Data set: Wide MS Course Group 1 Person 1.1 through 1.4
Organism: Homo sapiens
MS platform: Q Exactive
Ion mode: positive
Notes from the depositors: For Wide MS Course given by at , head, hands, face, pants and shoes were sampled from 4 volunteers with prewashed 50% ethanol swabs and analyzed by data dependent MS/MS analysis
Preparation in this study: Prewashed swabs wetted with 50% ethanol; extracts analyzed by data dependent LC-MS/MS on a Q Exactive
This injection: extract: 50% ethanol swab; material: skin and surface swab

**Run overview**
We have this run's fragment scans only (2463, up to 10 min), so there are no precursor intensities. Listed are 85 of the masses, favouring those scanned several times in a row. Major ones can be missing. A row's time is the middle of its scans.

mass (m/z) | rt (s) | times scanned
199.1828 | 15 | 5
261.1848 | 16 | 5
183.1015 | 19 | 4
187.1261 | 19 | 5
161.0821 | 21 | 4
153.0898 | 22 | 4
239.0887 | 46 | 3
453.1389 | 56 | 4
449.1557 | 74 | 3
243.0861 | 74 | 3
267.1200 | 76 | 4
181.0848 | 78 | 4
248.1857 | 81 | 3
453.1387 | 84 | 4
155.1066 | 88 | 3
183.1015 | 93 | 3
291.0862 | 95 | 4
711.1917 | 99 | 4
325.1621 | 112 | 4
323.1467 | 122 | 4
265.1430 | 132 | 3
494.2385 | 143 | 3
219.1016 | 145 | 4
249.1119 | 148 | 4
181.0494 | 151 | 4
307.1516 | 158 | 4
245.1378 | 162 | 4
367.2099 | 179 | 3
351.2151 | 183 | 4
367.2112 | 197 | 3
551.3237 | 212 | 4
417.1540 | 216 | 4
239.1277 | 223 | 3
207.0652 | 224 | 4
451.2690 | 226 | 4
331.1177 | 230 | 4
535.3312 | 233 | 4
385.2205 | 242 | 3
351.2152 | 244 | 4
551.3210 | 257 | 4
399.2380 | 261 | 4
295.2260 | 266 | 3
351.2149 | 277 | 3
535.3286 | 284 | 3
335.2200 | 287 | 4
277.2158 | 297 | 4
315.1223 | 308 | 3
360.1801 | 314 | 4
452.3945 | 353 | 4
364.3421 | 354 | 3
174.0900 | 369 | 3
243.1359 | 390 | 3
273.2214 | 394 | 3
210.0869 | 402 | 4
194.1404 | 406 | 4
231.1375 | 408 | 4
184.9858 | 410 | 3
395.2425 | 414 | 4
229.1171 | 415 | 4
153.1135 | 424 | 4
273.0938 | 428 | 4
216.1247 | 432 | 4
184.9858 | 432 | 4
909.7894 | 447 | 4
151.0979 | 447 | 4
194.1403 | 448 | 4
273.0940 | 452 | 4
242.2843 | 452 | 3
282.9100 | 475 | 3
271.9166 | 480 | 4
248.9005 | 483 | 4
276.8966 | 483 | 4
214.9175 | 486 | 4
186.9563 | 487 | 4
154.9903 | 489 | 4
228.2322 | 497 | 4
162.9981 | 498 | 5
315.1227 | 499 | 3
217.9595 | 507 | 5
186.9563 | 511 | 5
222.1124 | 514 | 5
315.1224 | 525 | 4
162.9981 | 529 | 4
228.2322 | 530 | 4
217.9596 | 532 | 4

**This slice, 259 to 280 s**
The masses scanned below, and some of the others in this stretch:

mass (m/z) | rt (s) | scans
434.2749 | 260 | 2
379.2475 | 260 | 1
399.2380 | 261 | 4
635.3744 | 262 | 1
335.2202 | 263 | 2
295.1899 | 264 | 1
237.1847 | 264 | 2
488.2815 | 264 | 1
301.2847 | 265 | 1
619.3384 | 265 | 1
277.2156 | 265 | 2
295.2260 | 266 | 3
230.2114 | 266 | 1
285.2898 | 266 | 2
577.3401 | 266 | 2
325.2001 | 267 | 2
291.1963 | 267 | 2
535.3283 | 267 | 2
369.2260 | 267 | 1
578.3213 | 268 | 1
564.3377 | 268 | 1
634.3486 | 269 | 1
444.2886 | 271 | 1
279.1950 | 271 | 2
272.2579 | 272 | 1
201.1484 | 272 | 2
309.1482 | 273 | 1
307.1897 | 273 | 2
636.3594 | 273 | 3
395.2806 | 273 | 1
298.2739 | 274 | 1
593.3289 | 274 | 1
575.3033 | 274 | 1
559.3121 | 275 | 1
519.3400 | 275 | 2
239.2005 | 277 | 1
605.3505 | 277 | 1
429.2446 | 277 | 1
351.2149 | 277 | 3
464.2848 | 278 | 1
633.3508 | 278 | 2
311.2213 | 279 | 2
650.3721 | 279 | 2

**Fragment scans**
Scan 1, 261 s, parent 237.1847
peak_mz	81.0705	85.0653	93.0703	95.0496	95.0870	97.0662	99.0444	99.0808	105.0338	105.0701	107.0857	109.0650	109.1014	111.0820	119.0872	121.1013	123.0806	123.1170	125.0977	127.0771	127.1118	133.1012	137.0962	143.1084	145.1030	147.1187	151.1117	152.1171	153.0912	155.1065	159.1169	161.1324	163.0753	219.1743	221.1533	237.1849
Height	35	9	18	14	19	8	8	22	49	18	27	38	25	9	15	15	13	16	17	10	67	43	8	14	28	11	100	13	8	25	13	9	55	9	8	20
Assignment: Likely formula C15H24O2 ([M+H]+, ion C15H25O2+). Estimated probability 0.91.
Assigned peaks:
- 237.1849 precursor
- 221.1533 C14H21O2+ loss of CH4
- 219.1743 C15H23O+ loss of H2O
- 161.1324 C12H17+ loss of C3H8O2
- 159.1169 C12H15+
- 155.1065 C9H15O2+ loss of C6H10
- 153.0912 C9H13O2+ loss of C6H12
- 151.1117 C10H15O+ loss of C5H10O
- 137.0962 C9H13O+
- 133.1012 C10H13+
- 127.1118 C8H15O+
- 123.1170 C9H15+
- 121.1013 C9H13+
- 109.1014 C8H13+
- 109.0650 C7H9O+
- 107.0857 C8H11+
- 105.0701 C8H9+
- 105.0338 C7H5O+
- 99.0808 C6H11O+
- 99.0444 C5H7O2+
- 95.0496 C6H7O+
- 93.0703 C7H9+
- 85.0653 C5H9O+
- 81.0705 C6H9+

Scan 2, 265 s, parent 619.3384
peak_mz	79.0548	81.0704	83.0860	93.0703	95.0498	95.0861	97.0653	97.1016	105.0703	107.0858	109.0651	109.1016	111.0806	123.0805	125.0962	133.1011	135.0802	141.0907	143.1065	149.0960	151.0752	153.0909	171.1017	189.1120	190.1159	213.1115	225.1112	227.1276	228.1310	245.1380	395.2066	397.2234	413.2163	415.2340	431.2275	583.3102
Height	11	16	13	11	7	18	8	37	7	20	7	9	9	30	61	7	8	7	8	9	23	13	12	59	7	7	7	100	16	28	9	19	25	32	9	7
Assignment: Small ions: 171.1017 C9H15O3+, 149.0960 C10H13O+, 143.1065 C8H15O2+, 133.1011 C10H13+, 111.0806 C7H11O+, 109.1016 C8H13+, 109.0651 C7H9O+, 107.0858 C8H11+, 105.0703 C8H9+, 97.1016 C7H13+, 97.0653 C6H9O+, 95.0861 C7H11+, 95.0498 C6H7O+, 93.0703 C7H9+, 83.0860 C6H11+, 81.0704 C6H9+, 79.0548 C6H7+. Ranked ion formulas (unconfirmed): C34H52O8P+ 0.26.

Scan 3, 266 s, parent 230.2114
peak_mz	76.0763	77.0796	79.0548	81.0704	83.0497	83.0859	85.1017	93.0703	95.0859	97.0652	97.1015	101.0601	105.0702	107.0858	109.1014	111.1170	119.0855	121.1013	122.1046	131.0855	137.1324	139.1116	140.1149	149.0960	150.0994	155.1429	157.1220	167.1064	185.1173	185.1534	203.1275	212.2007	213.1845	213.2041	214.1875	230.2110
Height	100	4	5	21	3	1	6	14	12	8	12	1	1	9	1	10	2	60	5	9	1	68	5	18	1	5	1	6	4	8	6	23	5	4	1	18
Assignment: Likely formula C13H27NO2 ([M+H]+, ion C13H28NO2+). Estimated probability 0.97. Likely class: Fatty Acyls.
Assigned peaks:
- 230.2110 precursor
- 213.1845 C13H25O2+ loss of NH3
- 212.2007 C13H26NO+ loss of H2O
- 185.1534 C11H21O2+ loss of C2H7N
- 155.1429 C10H19O+ loss of C3H9NO
- 121.1013 C9H13+
- 111.1170 C8H15+
- 107.0858 C8H11+
- 97.1015 C7H13+
- 97.0652 C6H9O+
- 95.0859 C7H11+
- 93.0703 C7H9+
- 85.1017 C6H13+
- 81.0704 C6H9+
- 79.0548 C6H7+
- 76.0763 C3H10NO+
Ranked candidates for C13H27NO2 [M+H]+:
- N-(2-hydroxypropyl)decanamide, CCCCCCCCCC(=O)NCC(C)O, p=0.38
- something else, p=0.62

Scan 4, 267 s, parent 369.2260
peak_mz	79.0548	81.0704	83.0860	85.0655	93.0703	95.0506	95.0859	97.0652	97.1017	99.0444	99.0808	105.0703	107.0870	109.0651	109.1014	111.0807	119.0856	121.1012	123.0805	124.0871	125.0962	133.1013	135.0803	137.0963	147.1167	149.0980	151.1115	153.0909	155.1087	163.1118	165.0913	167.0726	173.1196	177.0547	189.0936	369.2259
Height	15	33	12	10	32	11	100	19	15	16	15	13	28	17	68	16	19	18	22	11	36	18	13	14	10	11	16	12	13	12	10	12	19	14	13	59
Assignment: Ion formula probably C20H33O6+. Another ion of the same compound would help confirm this. Estimated probability 0.69.
Assigned peaks:
- 369.2259 precursor
- 177.0547 C10H9O3+
- 165.0913 C10H13O2+
- 163.1118 C11H15O+
- 153.0909 C9H13O2+
- 151.1115 C10H15O+
- 147.1167 C11H15+
- 137.0963 C9H13O+
- 133.1013 C10H13+
- 121.1012 C9H13+
- 119.0856 C9H11+
- 111.0807 C7H11O+
- 109.1014 C8H13+
- 109.0651 C7H9O+
- 105.0703 C8H9+
- 99.0808 C6H11O+
- 99.0444 C5H7O2+
- 97.1017 C7H13+
- 97.0652 C6H9O+
- 95.0859 C7H11+
- 93.0703 C7H9+
- 85.0655 C5H9O+
- 83.0860 C6H11+
- 81.0704 C6H9+
- 79.0548 C6H7+

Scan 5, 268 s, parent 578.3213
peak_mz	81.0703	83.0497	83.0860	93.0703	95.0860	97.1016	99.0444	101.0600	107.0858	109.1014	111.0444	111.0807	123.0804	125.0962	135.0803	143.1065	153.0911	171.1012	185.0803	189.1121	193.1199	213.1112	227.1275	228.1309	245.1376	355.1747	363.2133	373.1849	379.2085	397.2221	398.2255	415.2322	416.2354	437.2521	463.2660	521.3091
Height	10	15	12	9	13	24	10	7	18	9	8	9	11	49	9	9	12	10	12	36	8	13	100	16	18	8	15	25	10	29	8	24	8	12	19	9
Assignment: Small ions: 143.1065 C8H15O2+, 111.0807 C7H11O+, 111.0444 C6H7O2+, 109.1014 C8H13+, 107.0858 C8H11+, 101.0600 C5H9O2+, 99.0444 C5H7O2+, 97.1016 C7H13+, 95.0860 C7H11+, 93.0703 C7H9+, 83.0860 C6H11+, 83.0497 C5H7O+, 81.0703 C6H9+.

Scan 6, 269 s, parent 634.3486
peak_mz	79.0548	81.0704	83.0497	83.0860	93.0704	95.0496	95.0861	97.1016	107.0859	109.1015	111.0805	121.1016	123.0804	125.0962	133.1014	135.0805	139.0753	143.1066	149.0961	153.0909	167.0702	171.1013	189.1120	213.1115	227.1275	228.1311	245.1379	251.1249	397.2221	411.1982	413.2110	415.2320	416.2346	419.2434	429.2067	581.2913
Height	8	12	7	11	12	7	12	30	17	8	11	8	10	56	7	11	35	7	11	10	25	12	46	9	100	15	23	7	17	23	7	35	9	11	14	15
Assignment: Small ions: 149.0961 C10H13O+, 143.1066 C8H15O2+, 133.1014 C10H13+, 121.1016 C9H13+, 111.0805 C7H11O+, 109.1015 C8H13+, 107.0859 C8H11+, 97.1016 C7H13+, 95.0861 C7H11+, 95.0496 C6H7O+, 93.0704 C7H9+, 83.0860 C6H11+, 83.0497 C5H7O+, 81.0704 C6H9+, 79.0548 C6H7+. Ranked ion formulas (unconfirmed): C36H48N3O7+ 0.10.

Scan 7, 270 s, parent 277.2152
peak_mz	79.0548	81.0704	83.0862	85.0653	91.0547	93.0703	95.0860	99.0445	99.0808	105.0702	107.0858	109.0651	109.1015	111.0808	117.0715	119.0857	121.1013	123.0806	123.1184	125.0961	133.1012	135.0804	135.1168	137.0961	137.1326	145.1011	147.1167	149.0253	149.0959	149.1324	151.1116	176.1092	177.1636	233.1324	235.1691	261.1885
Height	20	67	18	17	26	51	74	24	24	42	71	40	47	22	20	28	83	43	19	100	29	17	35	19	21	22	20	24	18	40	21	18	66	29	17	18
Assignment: Composition C18H29O2+; not identified further. Estimated probability 1.00.
Assigned peaks:
- 235.1691 C15H23O2+ loss of C3H6
- 177.1636 C13H21+
- 151.1116 C10H15O+
- 149.1324 C11H17+
- 149.0959 C10H13O+
- 147.1167 C11H15+
- 145.1011 C11H13+
- 137.1326 C10H17+
- 137.0961 C9H13O+
- 135.1168 C10H15+
- 133.1012 C10H13+
- 121.1013 C9H13+
- 119.0857 C9H11+
- 111.0808 C7H11O+
- 109.1015 C8H13+
- 109.0651 C7H9O+
- 107.0858 C8H11+
- 105.0702 C8H9+
- 99.0808 C6H11O+
- 99.0445 C5H7O2+
- 95.0860 C7H11+
- 93.0703 C7H9+
- 91.0547 C7H7+
- 85.0653 C5H9O+
- 83.0862 C6H11+
- 81.0704 C6H9+
- 79.0548 C6H7+

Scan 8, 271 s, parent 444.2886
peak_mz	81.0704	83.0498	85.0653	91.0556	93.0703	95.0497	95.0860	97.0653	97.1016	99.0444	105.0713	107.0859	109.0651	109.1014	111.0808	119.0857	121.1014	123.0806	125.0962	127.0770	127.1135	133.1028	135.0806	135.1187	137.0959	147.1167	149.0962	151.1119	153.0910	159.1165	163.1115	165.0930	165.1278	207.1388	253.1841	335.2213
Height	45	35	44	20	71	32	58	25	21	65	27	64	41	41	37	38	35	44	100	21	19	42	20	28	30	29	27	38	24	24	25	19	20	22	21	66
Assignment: Small ions: 165.1278 C11H17O+, 159.1165 C12H15+, 151.1119 C10H15O+, 149.0962 C10H13O+, 147.1167 C11H15+, 137.0959 C9H13O+, 121.1014 C9H13+, 119.0857 C9H11+, 111.0808 C7H11O+, 109.1014 C8H13+, 109.0651 C7H9O+, 107.0859 C8H11+, 99.0444 C5H7O2+, 97.1016 C7H13+, 97.0653 C6H9O+, 95.0860 C7H11+, 95.0497 C6H7O+, 93.0703 C7H9+, 85.0653 C5H9O+, 83.0498 C5H7O+, 81.0704 C6H9+. Ranked ion formulas (unconfirmed): C22H42N3O4S+ 0.14.

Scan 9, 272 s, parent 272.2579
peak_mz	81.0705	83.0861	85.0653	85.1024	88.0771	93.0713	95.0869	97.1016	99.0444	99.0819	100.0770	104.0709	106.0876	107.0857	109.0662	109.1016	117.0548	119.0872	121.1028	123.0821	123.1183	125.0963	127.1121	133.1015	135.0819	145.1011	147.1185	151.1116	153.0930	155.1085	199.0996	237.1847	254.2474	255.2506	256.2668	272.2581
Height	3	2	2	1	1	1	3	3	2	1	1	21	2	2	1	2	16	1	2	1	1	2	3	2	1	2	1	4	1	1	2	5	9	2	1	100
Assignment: Composition C16H34NO2+; not identified further. Estimated probability 1.00.
Assigned peaks:
- 272.2581 precursor
- 254.2474 C16H32NO+ loss of H2O
- 133.1015 C10H13+
- 127.1121 C8H15O+
- 109.1016 C8H13+
- 107.0857 C8H11+
- 99.0444 C5H7O2+
- 97.1016 C7H13+
- 85.0653 C5H9O+
- 83.0861 C6H11+
- 81.0705 C6H9+

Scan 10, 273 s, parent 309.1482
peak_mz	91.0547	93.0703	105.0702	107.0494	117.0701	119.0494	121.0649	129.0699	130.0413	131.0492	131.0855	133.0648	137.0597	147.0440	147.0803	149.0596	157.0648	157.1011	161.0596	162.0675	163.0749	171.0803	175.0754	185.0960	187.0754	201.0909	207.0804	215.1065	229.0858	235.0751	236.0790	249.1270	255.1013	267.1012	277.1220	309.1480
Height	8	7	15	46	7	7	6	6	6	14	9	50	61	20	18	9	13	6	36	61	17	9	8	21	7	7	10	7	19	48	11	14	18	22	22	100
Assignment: Composition C20H21O3+; not identified further. Estimated probability 0.98.
Assigned peaks:
- 309.1480 precursor
- 277.1220 C19H17O2+ loss of CH4O
- 267.1012 C17H15O3+ loss of C3H6
- 255.1013 C16H15O3+ loss of C4H6
- 249.1270 C18H17O+ loss of C2H4O2
- 235.0751 C16H11O2+ loss of C4H10O
- 229.0858 C14H13O3+ loss of C6H8
- 215.1065 C14H15O2+ loss of C6H6O
- 207.0804 C15H11O+
- 201.0909 C13H13O2+
- 187.0754 C12H11O2+
- 185.0960 C13H13O+
- 175.0754 C11H11O2+
- 171.0803 C12H11O+
- 163.0749 C10H11O2+
- 162.0675 C10H10O2+•
- 161.0596 C10H9O2+
- 157.1011 C12H13+
- 157.0648 C11H9O+
- 149.0596 C9H9O2+
- 147.0803 C10H11O+
- 147.0440 C9H7O2+
- 137.0597 C8H9O2+
- 133.0648 C9H9O+
- 131.0855 C10H11+
- 131.0492 C9H7O+
- 129.0699 C10H9+
- 121.0649 C8H9O+
- 119.0494 C8H7O+
- 117.0701 C9H9+
- 107.0494 C7H7O+
- 105.0702 C8H9+
- 93.0703 C7H9+
- 91.0547 C7H7+

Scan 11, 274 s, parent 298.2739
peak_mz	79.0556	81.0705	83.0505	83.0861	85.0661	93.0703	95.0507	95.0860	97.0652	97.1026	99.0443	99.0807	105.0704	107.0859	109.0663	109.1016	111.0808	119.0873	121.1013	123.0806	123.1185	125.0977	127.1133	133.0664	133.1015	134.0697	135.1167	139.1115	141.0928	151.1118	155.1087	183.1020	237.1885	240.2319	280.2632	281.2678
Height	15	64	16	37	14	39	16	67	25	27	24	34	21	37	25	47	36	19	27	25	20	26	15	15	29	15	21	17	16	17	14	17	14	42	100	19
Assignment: Composition C18H36NO2+; not identified further. Estimated probability 1.00.
Assigned peaks:
- 280.2632 C18H34NO+ loss of H2O
- 240.2319 C15H30NO+ loss of C3H6O
- 151.1118 C10H15O+
- 139.1115 C9H15O+
- 135.1167 C10H15+
- 133.1015 C10H13+
- 121.1013 C9H13+
- 111.0808 C7H11O+
- 109.1016 C8H13+
- 107.0859 C8H11+
- 105.0704 C8H9+
- 99.0807 C6H11O+
- 99.0443 C5H7O2+
- 97.0652 C6H9O+
- 95.0860 C7H11+
- 93.0703 C7H9+
- 83.0861 C6H11+
- 81.0705 C6H9+

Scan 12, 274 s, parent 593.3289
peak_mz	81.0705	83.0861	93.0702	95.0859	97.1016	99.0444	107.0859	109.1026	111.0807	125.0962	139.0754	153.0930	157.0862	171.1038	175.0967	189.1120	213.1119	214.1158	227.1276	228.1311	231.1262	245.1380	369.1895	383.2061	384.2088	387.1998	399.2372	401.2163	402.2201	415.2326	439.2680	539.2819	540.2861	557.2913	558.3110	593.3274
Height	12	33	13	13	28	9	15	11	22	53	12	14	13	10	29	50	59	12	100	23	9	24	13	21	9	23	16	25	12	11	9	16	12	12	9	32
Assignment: Ion formula probably C30H50NaO10+. Another ion of the same compound would help confirm this. Estimated probability 0.64.
Assigned peaks:
- 593.3274 precursor
- 539.2819 C26H44NaO10+ loss of C4H6
- 415.2326 C21H35O8+
- 387.1998 C17H32NaO8+
- 383.2061 C20H31O7+
- 245.1380 C12H21O5+
- 227.1276 C12H19O4+
- 213.1119 C11H17O4+
- 189.1120 C9H17O4+
- 175.0967 C8H15O4+
- 157.0862 C8H13O3+
- 139.0754 C8H11O2+
- 111.0807 C7H11O+
- 107.0859 C8H11+
- 99.0444 C5H7O2+
- 97.1016 C7H13+
- 95.0859 C7H11+
- 93.0702 C7H9+
- 83.0861 C6H11+
- 81.0705 C6H9+

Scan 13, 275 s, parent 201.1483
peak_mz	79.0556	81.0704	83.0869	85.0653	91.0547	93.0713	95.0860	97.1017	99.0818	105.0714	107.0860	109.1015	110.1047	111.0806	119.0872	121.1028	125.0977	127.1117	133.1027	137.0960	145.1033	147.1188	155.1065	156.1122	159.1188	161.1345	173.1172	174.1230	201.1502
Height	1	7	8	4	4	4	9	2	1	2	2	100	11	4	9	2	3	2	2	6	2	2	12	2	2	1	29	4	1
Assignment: Likely formula C11H20O3 ([M+H]+, ion C11H21O3+). Estimated probability 0.98. Likely class: Fatty Acyls.
Assigned peaks:
- 201.1502 precursor
- 173.1172 C9H17O3+ loss of C2H4
- 155.1065 C9H15O2+ loss of C2H6O
- 137.0960 C9H13O+
- 111.0806 C7H11O+ loss of C4H10O2
- 109.1015 C8H13+ loss of C3H8O3
- 95.0860 C7H11+
- 81.0704 C6H9+
Ranked candidates for C11H20O3 [M+H]+:
- Ethyl 9-oxononanoate, CCOC(=O)CCCCCCCC=O, p=0.27
- something else, p=0.73

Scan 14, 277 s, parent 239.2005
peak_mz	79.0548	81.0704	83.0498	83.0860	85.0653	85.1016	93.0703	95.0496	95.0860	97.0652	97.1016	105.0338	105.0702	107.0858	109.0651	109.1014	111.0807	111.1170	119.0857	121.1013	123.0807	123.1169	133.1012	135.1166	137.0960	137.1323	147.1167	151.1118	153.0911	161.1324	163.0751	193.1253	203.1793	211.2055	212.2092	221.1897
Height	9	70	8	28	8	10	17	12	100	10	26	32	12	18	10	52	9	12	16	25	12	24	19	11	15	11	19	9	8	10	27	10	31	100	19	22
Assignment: Composition C15H27O2+; not identified further. Estimated probability 1.00.
Assigned peaks:
- 221.1897 C15H25O+ loss of H2O
- 211.2055 C14H27O+ loss of CO
- 203.1793 C15H23+ loss of 2 H2O
- 161.1324 C12H17+
- 153.0911 C9H13O2+ loss of C6H14
- 151.1118 C10H15O+ loss of C5H12O
- 137.1323 C10H17+
- 137.0960 C9H13O+
- 135.1166 C10H15+
- 123.1169 C9H15+
- 121.1013 C9H13+
- 119.0857 C9H11+
- 111.1170 C8H15+
- 111.0807 C7H11O+
- 109.1014 C8H13+
- 109.0651 C7H9O+
- 107.0858 C8H11+
- 105.0702 C8H9+
- 97.1016 C7H13+
- 97.0652 C6H9O+
- 95.0860 C7H11+
- 95.0496 C6H7O+
- 93.0703 C7H9+
- 85.1016 C6H13+
- 85.0653 C5H9O+
- 83.0860 C6H11+
- 83.0498 C5H7O+
- 81.0704 C6H9+
- 79.0548 C6H7+

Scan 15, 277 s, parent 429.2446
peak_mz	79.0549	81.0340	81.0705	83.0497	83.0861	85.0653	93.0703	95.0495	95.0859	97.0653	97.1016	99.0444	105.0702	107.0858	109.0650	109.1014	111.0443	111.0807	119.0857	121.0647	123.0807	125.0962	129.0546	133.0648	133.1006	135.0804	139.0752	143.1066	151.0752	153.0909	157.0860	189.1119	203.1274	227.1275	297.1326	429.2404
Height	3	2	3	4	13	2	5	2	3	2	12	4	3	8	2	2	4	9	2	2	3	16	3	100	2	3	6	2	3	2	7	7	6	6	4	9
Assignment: Small ions: 157.0860 C8H13O3+, 111.0807 C7H11O+, 107.0858 C8H11+, 97.1016 C7H13+, 83.0861 C6H11+. Ranked ion formulas (unconfirmed): C17H37N2O10+ 0.26.

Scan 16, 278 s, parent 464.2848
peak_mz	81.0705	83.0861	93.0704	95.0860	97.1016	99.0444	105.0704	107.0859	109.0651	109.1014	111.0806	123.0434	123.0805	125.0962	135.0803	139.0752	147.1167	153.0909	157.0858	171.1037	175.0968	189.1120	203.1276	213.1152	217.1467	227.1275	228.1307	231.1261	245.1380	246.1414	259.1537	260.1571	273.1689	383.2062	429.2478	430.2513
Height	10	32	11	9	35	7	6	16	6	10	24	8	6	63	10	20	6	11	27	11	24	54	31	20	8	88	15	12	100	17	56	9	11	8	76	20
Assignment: Ion formula probably C22H42NO9+.
Assigned peaks:
- 429.2478 C22H37O8+ loss of H2O + NH3
- 383.2062 C20H31O7+
- 273.1689 C14H25O5+
- 259.1537 C13H23O5+
- 245.1380 C12H21O5+
- 231.1261 C14H17NO2+•
- 227.1275 C12H19O4+
- 213.1152 C14H15NO+•
- 203.1276 C10H19O4+
- 189.1120 C9H17O4+
- 175.0968 C8H15O4+
- 171.1037 C12H13N+•
- 157.0858 C8H13O3+
- 153.0909 C9H13O2+
- 147.1167 C11H15+
- 139.0752 C8H11O2+
- 123.0434 C7H7O2+
- 111.0806 C7H11O+
- 109.1014 C8H13+
- 109.0651 C7H9O+
- 107.0859 C8H11+
- 105.0704 C8H9+
- 99.0444 C5H7O2+
- 97.1016 C7H13+
- 95.0860 C7H11+
- 93.0704 C7H9+
- 83.0861 C6H11+
- 81.0705 C6H9+

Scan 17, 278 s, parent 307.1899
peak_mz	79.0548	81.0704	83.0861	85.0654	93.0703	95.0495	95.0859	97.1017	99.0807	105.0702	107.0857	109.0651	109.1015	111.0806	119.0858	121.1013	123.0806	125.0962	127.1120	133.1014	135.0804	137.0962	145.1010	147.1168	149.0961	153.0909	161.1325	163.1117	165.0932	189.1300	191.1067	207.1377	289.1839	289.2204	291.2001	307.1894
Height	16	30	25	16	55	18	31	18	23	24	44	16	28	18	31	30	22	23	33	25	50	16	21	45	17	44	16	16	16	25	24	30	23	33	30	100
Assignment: Composition C18H27O4+; not identified further. Another ion of the same compound would help confirm this. Estimated probability 0.95.
Assigned peaks:
- 307.1894 precursor
- 207.1377 C13H19O2+
- 191.1067 C12H15O2+
- 163.1117 C11H15O+
- 161.1325 C12H17+
- 153.0909 C9H13O2+
- 149.0961 C10H13O+
- 147.1168 C11H15+
- 145.1010 C11H13+
- 137.0962 C9H13O+
- 133.1014 C10H13+
- 127.1120 C8H15O+
- 121.1013 C9H13+
- 119.0858 C9H11+
- 111.0806 C7H11O+
- 109.1015 C8H13+
- 109.0651 C7H9O+
- 107.0857 C8H11+
- 105.0702 C8H9+
- 99.0807 C6H11O+
- 97.1017 C7H13+
- 95.0859 C7H11+
- 95.0495 C6H7O+
- 93.0703 C7H9+
- 85.0654 C5H9O+
- 83.0861 C6H11+
- 81.0704 C6H9+
- 79.0548 C6H7+

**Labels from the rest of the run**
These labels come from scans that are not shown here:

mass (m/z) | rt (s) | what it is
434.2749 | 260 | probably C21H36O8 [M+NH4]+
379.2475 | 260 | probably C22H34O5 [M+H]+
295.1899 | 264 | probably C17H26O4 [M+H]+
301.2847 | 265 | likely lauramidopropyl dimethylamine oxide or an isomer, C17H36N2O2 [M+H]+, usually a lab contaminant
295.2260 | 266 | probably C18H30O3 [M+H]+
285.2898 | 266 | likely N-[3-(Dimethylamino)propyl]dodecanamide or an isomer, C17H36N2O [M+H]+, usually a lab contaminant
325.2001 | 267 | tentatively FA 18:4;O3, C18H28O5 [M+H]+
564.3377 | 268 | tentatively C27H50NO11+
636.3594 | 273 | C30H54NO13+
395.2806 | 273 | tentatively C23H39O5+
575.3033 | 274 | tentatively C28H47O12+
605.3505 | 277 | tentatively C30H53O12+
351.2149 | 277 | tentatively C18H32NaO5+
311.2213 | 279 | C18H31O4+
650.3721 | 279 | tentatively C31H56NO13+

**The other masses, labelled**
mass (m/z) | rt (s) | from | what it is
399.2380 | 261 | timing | probably [M+H-H2O]+ of the molecule that gives 434.2749 (C21H36O8)
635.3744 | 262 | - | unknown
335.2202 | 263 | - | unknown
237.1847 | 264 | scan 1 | probably C15H24O2 [M+H]+
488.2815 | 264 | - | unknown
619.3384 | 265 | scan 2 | unknown
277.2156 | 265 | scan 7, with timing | probably [M+H-H2O]+ of the molecule that gives 295.2260 (C18H30O3)
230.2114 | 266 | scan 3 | probably C13H27NO2 [M+H]+
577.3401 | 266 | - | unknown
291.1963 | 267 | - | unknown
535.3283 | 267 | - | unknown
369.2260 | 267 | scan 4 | tentatively C20H33O6+
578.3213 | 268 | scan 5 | unknown
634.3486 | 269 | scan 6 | unknown
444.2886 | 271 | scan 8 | unknown
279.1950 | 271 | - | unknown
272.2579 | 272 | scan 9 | C16H34NO2+
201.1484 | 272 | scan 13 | probably C11H20O3 [M+H]+
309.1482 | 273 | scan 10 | C20H21O3+
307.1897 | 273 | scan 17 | probably C18H27O4+
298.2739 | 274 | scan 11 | C18H36NO2+
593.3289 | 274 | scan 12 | tentatively C30H50NaO10+
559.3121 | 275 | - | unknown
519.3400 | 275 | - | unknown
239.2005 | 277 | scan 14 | C15H27O2+
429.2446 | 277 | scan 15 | unknown
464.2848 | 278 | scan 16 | tentatively C22H42NO9+
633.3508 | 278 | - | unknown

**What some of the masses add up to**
- At 260 s, 2 masses probably come from one molecule, C21H36O8: 434.2749 [M+NH4]+ and 399.2380 [M+H-H2O]+.
- At 266 s, 2 masses probably come from one molecule, C18H30O3: 295.2260 [M+H]+ and 277.2156 [M+H-H2O]+.